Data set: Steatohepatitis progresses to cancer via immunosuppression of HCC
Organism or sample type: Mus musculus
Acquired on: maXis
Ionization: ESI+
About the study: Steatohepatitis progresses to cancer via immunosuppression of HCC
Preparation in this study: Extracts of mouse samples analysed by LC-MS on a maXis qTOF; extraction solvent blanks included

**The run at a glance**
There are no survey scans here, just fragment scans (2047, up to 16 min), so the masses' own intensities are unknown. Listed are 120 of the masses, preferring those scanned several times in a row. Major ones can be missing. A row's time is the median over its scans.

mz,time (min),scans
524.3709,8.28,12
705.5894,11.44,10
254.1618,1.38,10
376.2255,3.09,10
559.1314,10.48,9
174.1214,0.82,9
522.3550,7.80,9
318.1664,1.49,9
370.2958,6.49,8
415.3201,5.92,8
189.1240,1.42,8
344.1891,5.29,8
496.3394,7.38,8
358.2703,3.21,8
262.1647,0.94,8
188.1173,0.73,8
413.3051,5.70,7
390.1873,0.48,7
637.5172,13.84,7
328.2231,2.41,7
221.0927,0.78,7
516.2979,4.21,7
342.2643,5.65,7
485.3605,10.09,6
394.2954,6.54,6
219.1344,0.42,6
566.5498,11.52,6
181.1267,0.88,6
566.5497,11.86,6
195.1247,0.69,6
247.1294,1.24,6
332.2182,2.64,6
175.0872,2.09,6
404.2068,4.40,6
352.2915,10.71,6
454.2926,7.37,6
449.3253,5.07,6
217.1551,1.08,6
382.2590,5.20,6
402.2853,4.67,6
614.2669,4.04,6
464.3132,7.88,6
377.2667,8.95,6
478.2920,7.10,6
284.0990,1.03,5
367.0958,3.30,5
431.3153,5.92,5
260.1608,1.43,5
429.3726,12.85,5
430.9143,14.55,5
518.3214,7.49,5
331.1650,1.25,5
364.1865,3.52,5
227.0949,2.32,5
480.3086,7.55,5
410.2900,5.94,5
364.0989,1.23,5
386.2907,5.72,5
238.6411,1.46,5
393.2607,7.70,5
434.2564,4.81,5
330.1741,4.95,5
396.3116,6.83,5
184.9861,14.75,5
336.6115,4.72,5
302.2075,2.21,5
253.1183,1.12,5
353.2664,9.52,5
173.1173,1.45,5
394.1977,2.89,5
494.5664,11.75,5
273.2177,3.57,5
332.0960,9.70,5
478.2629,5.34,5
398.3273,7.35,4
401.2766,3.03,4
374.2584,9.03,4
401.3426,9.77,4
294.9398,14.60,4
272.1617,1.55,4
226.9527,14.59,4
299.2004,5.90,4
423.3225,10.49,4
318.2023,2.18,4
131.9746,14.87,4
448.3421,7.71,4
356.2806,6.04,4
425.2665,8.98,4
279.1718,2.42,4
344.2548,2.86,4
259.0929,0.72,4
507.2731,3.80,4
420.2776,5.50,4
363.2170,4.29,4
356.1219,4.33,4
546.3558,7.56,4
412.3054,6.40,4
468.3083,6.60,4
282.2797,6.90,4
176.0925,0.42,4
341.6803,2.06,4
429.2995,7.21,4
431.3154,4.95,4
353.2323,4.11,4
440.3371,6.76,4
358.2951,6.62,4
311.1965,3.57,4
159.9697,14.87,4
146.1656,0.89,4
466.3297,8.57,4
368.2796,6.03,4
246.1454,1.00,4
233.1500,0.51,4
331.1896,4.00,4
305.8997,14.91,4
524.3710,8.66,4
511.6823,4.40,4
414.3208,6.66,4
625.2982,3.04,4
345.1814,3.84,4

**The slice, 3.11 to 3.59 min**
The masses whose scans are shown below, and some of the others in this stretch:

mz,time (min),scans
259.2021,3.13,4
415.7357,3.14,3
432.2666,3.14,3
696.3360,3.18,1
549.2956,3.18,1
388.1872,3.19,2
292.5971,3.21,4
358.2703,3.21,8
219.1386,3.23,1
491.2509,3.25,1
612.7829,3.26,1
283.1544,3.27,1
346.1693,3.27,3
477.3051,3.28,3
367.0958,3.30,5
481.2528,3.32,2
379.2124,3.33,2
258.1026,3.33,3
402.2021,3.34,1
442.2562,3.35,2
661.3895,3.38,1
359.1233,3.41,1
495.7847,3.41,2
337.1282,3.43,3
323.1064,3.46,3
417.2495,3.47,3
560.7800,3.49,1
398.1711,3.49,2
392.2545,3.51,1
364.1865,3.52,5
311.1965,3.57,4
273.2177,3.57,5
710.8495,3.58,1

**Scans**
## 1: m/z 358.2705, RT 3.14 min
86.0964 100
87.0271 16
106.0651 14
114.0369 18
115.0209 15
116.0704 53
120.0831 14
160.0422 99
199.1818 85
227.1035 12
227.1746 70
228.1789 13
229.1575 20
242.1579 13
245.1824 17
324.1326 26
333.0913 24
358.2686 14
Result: C18H36N3O4+; most likely C18H35N3O4 as [M+H]+. No structure assigned. A better scan would help confirm this.
Peak assignments: 86.0964 C5H12N+; 106.0651 C7H8N+; 116.0704 C5H10NO2+; 199.1818 C11H23N2O+ loss of C7H13NO3; 227.1746 C12H23N2O2+ loss of C6H13NO2; 229.1575 C16H21O+; 358.2686 C18H36N3O4+ (precursor)

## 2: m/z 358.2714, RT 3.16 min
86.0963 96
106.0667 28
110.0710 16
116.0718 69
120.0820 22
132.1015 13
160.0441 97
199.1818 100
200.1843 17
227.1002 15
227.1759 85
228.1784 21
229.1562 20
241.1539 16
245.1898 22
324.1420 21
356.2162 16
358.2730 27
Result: C18H36N3O4+; most likely C18H35N3O4 as [M+H]+. No structure assigned. A better scan would help confirm this.
Peak assignments: 86.0963 C5H12N+; 106.0667 C7H8N+; 110.0710 C5H8N3+; 116.0718 C5H10NO2+; 120.0820 C8H10N+; 132.1015 C6H14NO2+; 199.1818 C11H23N2O+ loss of C7H13NO3; 227.1759 C12H23N2O2+ loss of C6H13NO2; 241.1539 C12H21N2O3+ loss of C6H15NO; 245.1898 C17H25O+; 358.2730 C18H36N3O4+ (precursor)

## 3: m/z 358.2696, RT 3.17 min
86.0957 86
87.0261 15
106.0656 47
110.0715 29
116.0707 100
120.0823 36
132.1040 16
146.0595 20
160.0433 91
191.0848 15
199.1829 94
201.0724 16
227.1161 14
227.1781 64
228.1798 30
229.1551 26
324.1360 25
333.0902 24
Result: C18H36N3O4+; most likely C18H35N3O4 as [M+H]+. No structure assigned. A better scan would help confirm this.
Peak assignments: 86.0957 C5H12N+; 106.0656 C7H8N+; 110.0715 C5H8N3+; 116.0707 C5H10NO2+; 120.0823 C8H10N+; 146.0595 C9H8NO+; 191.0848 C15H11+; 227.1781 C17H23+; 229.1551 C11H21N2O3+ loss of C7H15NO

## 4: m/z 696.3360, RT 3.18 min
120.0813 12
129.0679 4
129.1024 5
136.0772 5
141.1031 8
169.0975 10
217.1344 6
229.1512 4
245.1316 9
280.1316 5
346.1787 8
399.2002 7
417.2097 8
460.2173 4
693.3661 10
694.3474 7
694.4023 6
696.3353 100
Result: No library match. No formula scored well. Low-mass fragments fit 120.0813 C8H10N+. Commonly read as 120.0813 (phenylalanine immonium), though other structures fit.

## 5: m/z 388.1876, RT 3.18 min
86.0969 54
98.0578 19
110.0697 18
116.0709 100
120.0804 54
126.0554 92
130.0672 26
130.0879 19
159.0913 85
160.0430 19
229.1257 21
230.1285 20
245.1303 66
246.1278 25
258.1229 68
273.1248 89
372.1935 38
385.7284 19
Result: C20H26N3O5+; most likely C20H25N3O5 as [M+H]+. No structure assigned. A better scan would help confirm this.
Candidates for C20H25N3O5 [M+H]+, with the chance of each: 0.11 O=C1CCN(C(=O)NC(Cc2ccccc2)C(=O)N2CCCC2C(=O)O)CC1; 0.89 something else
Peak assignments: 86.0969 C5H12N+; 110.0697 C5H8N3+; 116.0709 C5H10NO2+; 120.0804 C8H10N+; 126.0554 C6H8NO2+; 159.0913 C10H11N2+; 230.1285 C13H16N3O+ loss of C7H10O4; 246.1278 C18H16N+; 258.1229 C14H16N3O2+ loss of C6H10O3; 273.1248 C15H17N2O3+ loss of C5H9NO2

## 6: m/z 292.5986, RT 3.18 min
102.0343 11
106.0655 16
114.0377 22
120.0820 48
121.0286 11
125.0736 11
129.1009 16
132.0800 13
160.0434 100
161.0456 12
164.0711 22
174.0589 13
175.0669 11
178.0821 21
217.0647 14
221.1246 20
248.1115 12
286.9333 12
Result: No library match. No formula scored well.

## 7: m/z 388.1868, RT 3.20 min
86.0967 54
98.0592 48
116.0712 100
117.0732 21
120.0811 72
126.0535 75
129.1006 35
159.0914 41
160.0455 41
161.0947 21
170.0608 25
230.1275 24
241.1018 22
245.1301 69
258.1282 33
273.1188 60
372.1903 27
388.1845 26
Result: Tentative composition C20H26N3O5+.
Candidates for C20H25N3O5 [M+H]+, with the chance of each: 0.14 O=C1CCN(C(=O)NC(Cc2ccccc2)C(=O)N2CCCC2C(=O)O)CC1; 0.86 something else
Peak assignments: 86.0967 C5H12N+; 98.0592 C5H8NO+; 116.0712 C5H10NO2+; 120.0811 C8H10N+; 126.0535 C6H8NO2+; 129.1006 C6H13N2O+; 159.0914 C10H11N2+; 170.0608 C11H8NO+; 230.1275 C13H16N3O+ loss of C7H10O4; 241.1018 C19H13+; 258.1282 C19H16N+; 388.1845 C20H26N3O5+ (precursor)

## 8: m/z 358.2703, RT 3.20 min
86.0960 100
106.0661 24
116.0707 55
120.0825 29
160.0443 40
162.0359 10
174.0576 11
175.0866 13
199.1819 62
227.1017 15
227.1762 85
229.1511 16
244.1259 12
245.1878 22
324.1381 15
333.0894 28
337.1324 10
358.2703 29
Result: Tentative composition C18H36N3O4+.
Candidates for C18H35N3O4 [M+H]+, with the chance of each: 0.20 Leu-leu-leu, CC(C)CC(N)C(=O)NC(CC(C)C)C(=O)NC(CC(C)C)C(=O)O; 0.08 Ile-Ile-Ile, CCC(C)C(N)C(=O)NC(C(=O)NC(C(=O)O)C(C)CC)C(C)CC; 0.05 Leu-Ile-Ile, CCC(C)C(NC(=O)C(NC(=O)C(N)CC(C)C)C(C)CC)C(=O)O; 0.04 Leu-Leu-Ile, CCC(C)C(NC(=O)C(CC(C)C)NC(=O)C(N)CC(C)C)C(=O)O; 0.03 Ile-Ile-Leu, CCC(C)C(N)C(=O)NC(C(=O)NC(CC(C)C)C(=O)O)C(C)CC; 0.60 something else
Peak assignments: 86.0960 C5H12N+; 106.0661 C7H8N+; 116.0707 C5H10NO2+; 175.0866 C10H11N2O+; 199.1819 C11H23N2O+ loss of C7H13NO3; 227.1762 C12H23N2O2+ loss of C6H13NO2; 358.2703 C18H36N3O4+ (precursor)

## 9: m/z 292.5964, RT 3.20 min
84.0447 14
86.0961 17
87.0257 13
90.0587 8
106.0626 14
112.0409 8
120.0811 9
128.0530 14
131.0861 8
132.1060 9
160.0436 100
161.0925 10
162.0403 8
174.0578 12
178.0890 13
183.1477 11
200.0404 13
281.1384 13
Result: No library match. No formula scored well. Low-mass fragments fit 86.0961 C5H12N+, 84.0447 C4H6NO+. Commonly read as 86.0961 (leucine or isoleucine immonium), though other structures fit.

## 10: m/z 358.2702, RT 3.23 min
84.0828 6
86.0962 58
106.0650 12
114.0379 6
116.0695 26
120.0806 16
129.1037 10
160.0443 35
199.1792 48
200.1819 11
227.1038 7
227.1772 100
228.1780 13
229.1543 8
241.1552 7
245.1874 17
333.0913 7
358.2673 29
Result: [M+H]+ of C18H35N3O4; a weak lead is Leu-Leu-Ile, CCC(C)C(NC(=O)C(CC(C)C)NC(=O)C(N)CC(C)C)C(=O)O or something close to it.
Peak assignments: 86.0962 C5H12N+; 106.0650 C7H8N+; 116.0695 C5H10NO2+; 120.0806 C8H10N+; 129.1037 C6H13N2O+; 199.1792 C11H23N2O+ loss of C7H13NO3; 229.1543 C11H21N2O3+ loss of C7H15NO; 241.1552 C12H21N2O3+ loss of C6H15NO; 358.2673 C18H36N3O4+ (precursor)

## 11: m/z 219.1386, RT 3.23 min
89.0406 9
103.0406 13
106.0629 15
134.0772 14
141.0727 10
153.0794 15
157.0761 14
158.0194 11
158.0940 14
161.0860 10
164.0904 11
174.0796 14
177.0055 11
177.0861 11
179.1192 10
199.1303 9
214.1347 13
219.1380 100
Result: Ion formula C14H19O2+; adduct and structure open. A better scan would help confirm this. Some main peaks are unassigned, so the spectrum may be mixed.

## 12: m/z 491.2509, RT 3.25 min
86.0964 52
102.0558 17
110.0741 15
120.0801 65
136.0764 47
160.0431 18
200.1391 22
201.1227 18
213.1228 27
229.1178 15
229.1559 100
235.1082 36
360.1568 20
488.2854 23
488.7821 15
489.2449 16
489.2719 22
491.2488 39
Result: C24H35N4O7+; most likely C24H34N4O7 as [M+H]+. No structure assigned. A better scan would help confirm this.
Candidates for C24H34N4O7 [M+H]+, with the chance of each: 0.12 CCC(C)C(NC(=O)C1CCCN1C(=O)C(Cc1ccccc1)NC(=O)C(N)CC(=O)O)C(=O)O (in silico); 0.05 CC(C)CC(NC(=O)C1CCCN1C(=O)C(Cc1ccccc1)NC(=O)C(N)CC(=O)O)C(=O)O (in silico); 0.83 something else
Peak assignments: 86.0964 C5H12N+; 102.0558 C4H8NO2+; 120.0801 C8H10N+; 136.0764 C8H10NO+; 200.1391 C9H18N3O2+; 201.1227 C9H17N2O3+; 213.1228 C10H17N2O3+; 229.1178 C10H17N2O4+; 229.1559 C11H21N2O3+; 235.1082 C12H15N2O3+; 491.2488 C24H35N4O7+ (precursor)

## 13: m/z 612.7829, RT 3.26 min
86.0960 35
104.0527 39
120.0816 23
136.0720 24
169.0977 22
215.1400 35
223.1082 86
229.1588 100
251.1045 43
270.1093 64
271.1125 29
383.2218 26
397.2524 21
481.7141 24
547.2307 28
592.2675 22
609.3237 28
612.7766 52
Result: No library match. No formula scored well. Low-mass fragments fit 86.0960 C5H12N+. Commonly read as 86.0960 (leucine or isoleucine immonium), though other structures fit.

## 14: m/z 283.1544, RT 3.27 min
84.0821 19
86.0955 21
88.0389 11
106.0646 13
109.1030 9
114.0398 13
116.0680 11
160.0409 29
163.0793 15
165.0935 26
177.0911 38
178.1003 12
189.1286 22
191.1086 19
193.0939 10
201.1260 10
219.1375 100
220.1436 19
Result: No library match. No formula scored well. Precursor loses CH2O2 + H2O to 219.1375. Low-mass fragments fit 88.0389 C3H6NO2+, 86.0955 C5H12N+, 84.0821 C5H10N+. Commonly read as 86.0955 (leucine or isoleucine immonium), 84.0821 (lysine or pipecolate immonium), though other structures fit.

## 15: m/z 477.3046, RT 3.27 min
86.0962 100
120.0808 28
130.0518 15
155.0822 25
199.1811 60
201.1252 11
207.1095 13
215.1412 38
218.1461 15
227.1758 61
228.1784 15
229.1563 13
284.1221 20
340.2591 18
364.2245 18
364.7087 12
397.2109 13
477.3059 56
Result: C23H42N4NaO5+; most likely C23H42N4O5 as [M+Na]+. No structure assigned. This ion alone may not settle the call.
Peak assignments: 86.0962 C5H12N+; 120.0808 C8H10N+; 199.1811 C11H23N2O+; 477.3059 C23H42N4NaO5+ (precursor)

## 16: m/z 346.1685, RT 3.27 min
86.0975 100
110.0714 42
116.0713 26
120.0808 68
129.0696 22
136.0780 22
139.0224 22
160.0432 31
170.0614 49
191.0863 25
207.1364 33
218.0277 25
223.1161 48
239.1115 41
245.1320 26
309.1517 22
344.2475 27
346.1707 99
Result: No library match. No formula scored well. Low-mass fragments fit 116.0713 C5H10NO2+, 86.0975 C5H12N+. Commonly read as 86.0975 (leucine or isoleucine immonium), though other structures fit.

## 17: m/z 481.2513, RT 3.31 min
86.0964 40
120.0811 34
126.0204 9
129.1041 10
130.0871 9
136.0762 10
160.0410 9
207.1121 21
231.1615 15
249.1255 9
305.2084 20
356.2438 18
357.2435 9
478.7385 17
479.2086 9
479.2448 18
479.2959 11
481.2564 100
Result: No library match. No formula scored well. Low-mass fragments fit 120.0811 C8H10N+, 86.0964 C5H12N+. Commonly read as 120.0811 (phenylalanine immonium), 86.0964 (leucine or isoleucine immonium), though other structures fit.

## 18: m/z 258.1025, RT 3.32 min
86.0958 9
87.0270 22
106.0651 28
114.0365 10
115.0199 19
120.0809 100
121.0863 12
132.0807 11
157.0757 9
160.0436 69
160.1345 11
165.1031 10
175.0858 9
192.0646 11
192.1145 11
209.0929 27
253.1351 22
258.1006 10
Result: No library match. No formula scored well. Low-mass fragments fit 160.1345 C8H18NO2+, 120.0809 C8H10N+, 86.0958 C5H12N+. Commonly read as 120.0809 (phenylalanine immonium), though other structures fit.

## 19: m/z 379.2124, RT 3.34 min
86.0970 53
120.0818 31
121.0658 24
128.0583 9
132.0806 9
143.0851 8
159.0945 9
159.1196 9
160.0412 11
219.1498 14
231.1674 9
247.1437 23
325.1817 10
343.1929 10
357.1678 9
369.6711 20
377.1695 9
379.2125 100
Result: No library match. No formula scored well. Precursor loses 2 H2O to 343.1929, 3 H2O to 325.1817. Low-mass fragments fit 86.0970 C5H12N+. Commonly read as 86.0970 (leucine or isoleucine immonium), though other structures fit.

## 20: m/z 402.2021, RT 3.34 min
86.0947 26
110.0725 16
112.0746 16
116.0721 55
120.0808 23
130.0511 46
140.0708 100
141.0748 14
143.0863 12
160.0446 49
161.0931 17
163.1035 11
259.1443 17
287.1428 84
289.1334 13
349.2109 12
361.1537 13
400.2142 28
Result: C21H28N3O5+; most likely C21H27N3O5 as [M+H]+. No structure assigned. A better scan would help confirm this.
Peak assignments: 86.0947 C5H12N+; 112.0746 C6H10NO+; 116.0721 C5H10NO2+; 120.0808 C8H10N+; 130.0511 C5H8NO3+; 140.0708 C7H10NO2+; 143.0863 C11H11+; 161.0931 C6H13N2O3+; 259.1443 C15H19N2O2+ loss of C6H9NO3; 289.1334 C19H17N2O+

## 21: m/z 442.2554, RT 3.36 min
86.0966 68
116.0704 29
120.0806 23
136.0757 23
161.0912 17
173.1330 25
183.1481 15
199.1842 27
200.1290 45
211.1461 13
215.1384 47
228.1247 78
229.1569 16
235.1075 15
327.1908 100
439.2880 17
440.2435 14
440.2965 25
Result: [M+H]+ of C21H35N3O7; a weak lead is COC(=O)CCC(=O)NC(CC(C)C)C(=O)NC(C(=O)N1CCCC1C(=O)O)C(C)C or something close to it. Class: Carboxylic acids and derivatives.
Candidates for C21H35N3O7 [M+H]+, with the chance of each: 0.11 COC(=O)CCC(=O)NC(CC(C)C)C(=O)NC(C(=O)N1CCCC1C(=O)O)C(C)C; 0.03 CC(C)CC(NC(=O)CCCC(=O)O)C(=O)NC(C(=O)N1CCCC1C(=O)O)C(C)C (in silico); 0.86 something else
Peak assignments: 86.0966 C5H12N+; 116.0704 C5H10NO2+; 120.0806 C8H10N+; 136.0757 C8H10NO+; 161.0912 C6H13N2O3+; 173.1330 C13H17+; 183.1481 C10H19N2O+; 200.1290 C10H18NO3+; 215.1384 C10H19N2O3+; 228.1247 C11H18NO4+; 235.1075 C12H15N2O3+; 327.1908 C16H27N2O5+ loss of C5H9NO2

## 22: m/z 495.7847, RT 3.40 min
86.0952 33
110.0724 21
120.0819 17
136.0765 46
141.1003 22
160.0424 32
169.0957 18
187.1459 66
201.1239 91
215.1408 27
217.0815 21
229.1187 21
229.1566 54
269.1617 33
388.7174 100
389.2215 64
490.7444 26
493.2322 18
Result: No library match. No formula scored well. Low-mass fragments fit 86.0952 C5H12N+. Commonly read as 86.0952 (leucine or isoleucine immonium), though other structures fit.

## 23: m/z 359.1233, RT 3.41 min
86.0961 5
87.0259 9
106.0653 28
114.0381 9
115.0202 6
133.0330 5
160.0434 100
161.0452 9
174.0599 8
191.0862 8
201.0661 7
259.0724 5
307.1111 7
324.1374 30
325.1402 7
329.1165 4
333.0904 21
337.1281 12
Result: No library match. No formula scored well. Low-mass fragments fit 106.0653 C7H8N+, 86.0961 C5H12N+.

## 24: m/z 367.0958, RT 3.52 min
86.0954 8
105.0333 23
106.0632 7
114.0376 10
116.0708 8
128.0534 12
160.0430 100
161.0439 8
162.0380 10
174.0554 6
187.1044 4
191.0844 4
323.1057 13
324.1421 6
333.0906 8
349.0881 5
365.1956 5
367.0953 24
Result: C16H19N2O6S+; most likely C16H18N2O6S as [M+H]+. No structure assigned.
Candidates for C16H18N2O6S [M+H]+, with the chance of each: 0.15 CC1(C)SC(C(NC(=O)C(=O)c2ccccc2)C(=O)O)NC1C(=O)O (in silico); 0.06 CC1(C)SC(C(=O)C(NC(=O)c2ccccc2)C(=O)O)NC1C(=O)O (in silico); 0.79 something else
Peak assignments: 86.0954 C5H12N+; 105.0333 C7H5O+; 114.0376 C5H8NS+; 116.0708 C5H10NO2+; 128.0534 C6H10NS+; 160.0430 C6H10NO2S+; 174.0554 C10H8NO2+ loss of C6H11NO4S; 323.1057 C15H19N2O4S+ loss of CO2; 349.0881 C16H17N2O5S+ loss of H2O; 367.0953 C16H19N2O6S+ (precursor)

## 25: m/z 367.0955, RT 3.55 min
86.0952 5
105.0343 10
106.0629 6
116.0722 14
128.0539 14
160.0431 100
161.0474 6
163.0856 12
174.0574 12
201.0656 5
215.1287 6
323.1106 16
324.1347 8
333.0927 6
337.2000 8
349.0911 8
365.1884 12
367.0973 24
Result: C16H19N2O6S+; most likely C16H18N2O6S as [M+H]+. No structure assigned.
Candidates for C16H18N2O6S [M+H]+, with the chance of each: 0.15 CC1(C)SC(C(NC(=O)C(=O)c2ccccc2)C(=O)O)NC1C(=O)O (in silico); 0.06 CC1(C)SC(C(=O)C(NC(=O)c2ccccc2)C(=O)O)NC1C(=O)O (in silico); 0.79 something else
Peak assignments: 86.0952 C5H12N+; 105.0343 C7H5O+; 128.0539 C6H10NS+; 160.0431 C6H10NO2S+; 163.0856 C9H11N2O+; 174.0574 C7H12NO2S+ loss of C9H7NO4; 201.0656 C11H9N2O2+ loss of C5H10O4S; 367.0973 C16H19N2O6S+ (precursor)

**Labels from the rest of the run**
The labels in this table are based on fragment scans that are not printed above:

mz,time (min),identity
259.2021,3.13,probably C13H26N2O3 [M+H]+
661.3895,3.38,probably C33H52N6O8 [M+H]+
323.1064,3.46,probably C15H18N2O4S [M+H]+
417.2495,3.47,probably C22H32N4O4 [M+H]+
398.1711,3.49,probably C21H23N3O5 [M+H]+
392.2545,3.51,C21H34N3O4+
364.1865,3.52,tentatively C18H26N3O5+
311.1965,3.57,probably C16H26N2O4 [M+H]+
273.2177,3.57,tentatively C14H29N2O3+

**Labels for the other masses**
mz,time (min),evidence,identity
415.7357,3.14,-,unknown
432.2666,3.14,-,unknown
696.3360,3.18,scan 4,unknown
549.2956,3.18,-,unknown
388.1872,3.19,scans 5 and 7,probably C20H25N3O5 [M+H]+
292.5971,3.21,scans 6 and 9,unknown
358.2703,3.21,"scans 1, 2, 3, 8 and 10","tentatively Leu-Leu-Ile or an isomer, C18H35N3O4 [M+H]+"
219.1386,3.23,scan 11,probably C14H19O2+ (the spectrum may be mixed)
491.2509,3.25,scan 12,probably C24H34N4O7 [M+H]+
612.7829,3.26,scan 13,unknown
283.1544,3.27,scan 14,unknown
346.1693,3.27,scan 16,unknown
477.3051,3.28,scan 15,probably C23H42N4O5 [M+Na]+
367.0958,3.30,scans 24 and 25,probably C16H18N2O6S [M+H]+
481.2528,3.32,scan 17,unknown
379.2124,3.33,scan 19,unknown
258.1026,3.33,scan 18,unknown
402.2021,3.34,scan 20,probably C21H27N3O5 [M+H]+
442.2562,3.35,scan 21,"tentatively COC(=O)CCC(=O)NC(CC(C)C)C(=O)NC(C(=O)N1CCCC1C(=O)O)C(C)C or an isomer, C21H35N3O7 [M+H]+"
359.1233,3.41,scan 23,unknown
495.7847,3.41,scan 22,unknown
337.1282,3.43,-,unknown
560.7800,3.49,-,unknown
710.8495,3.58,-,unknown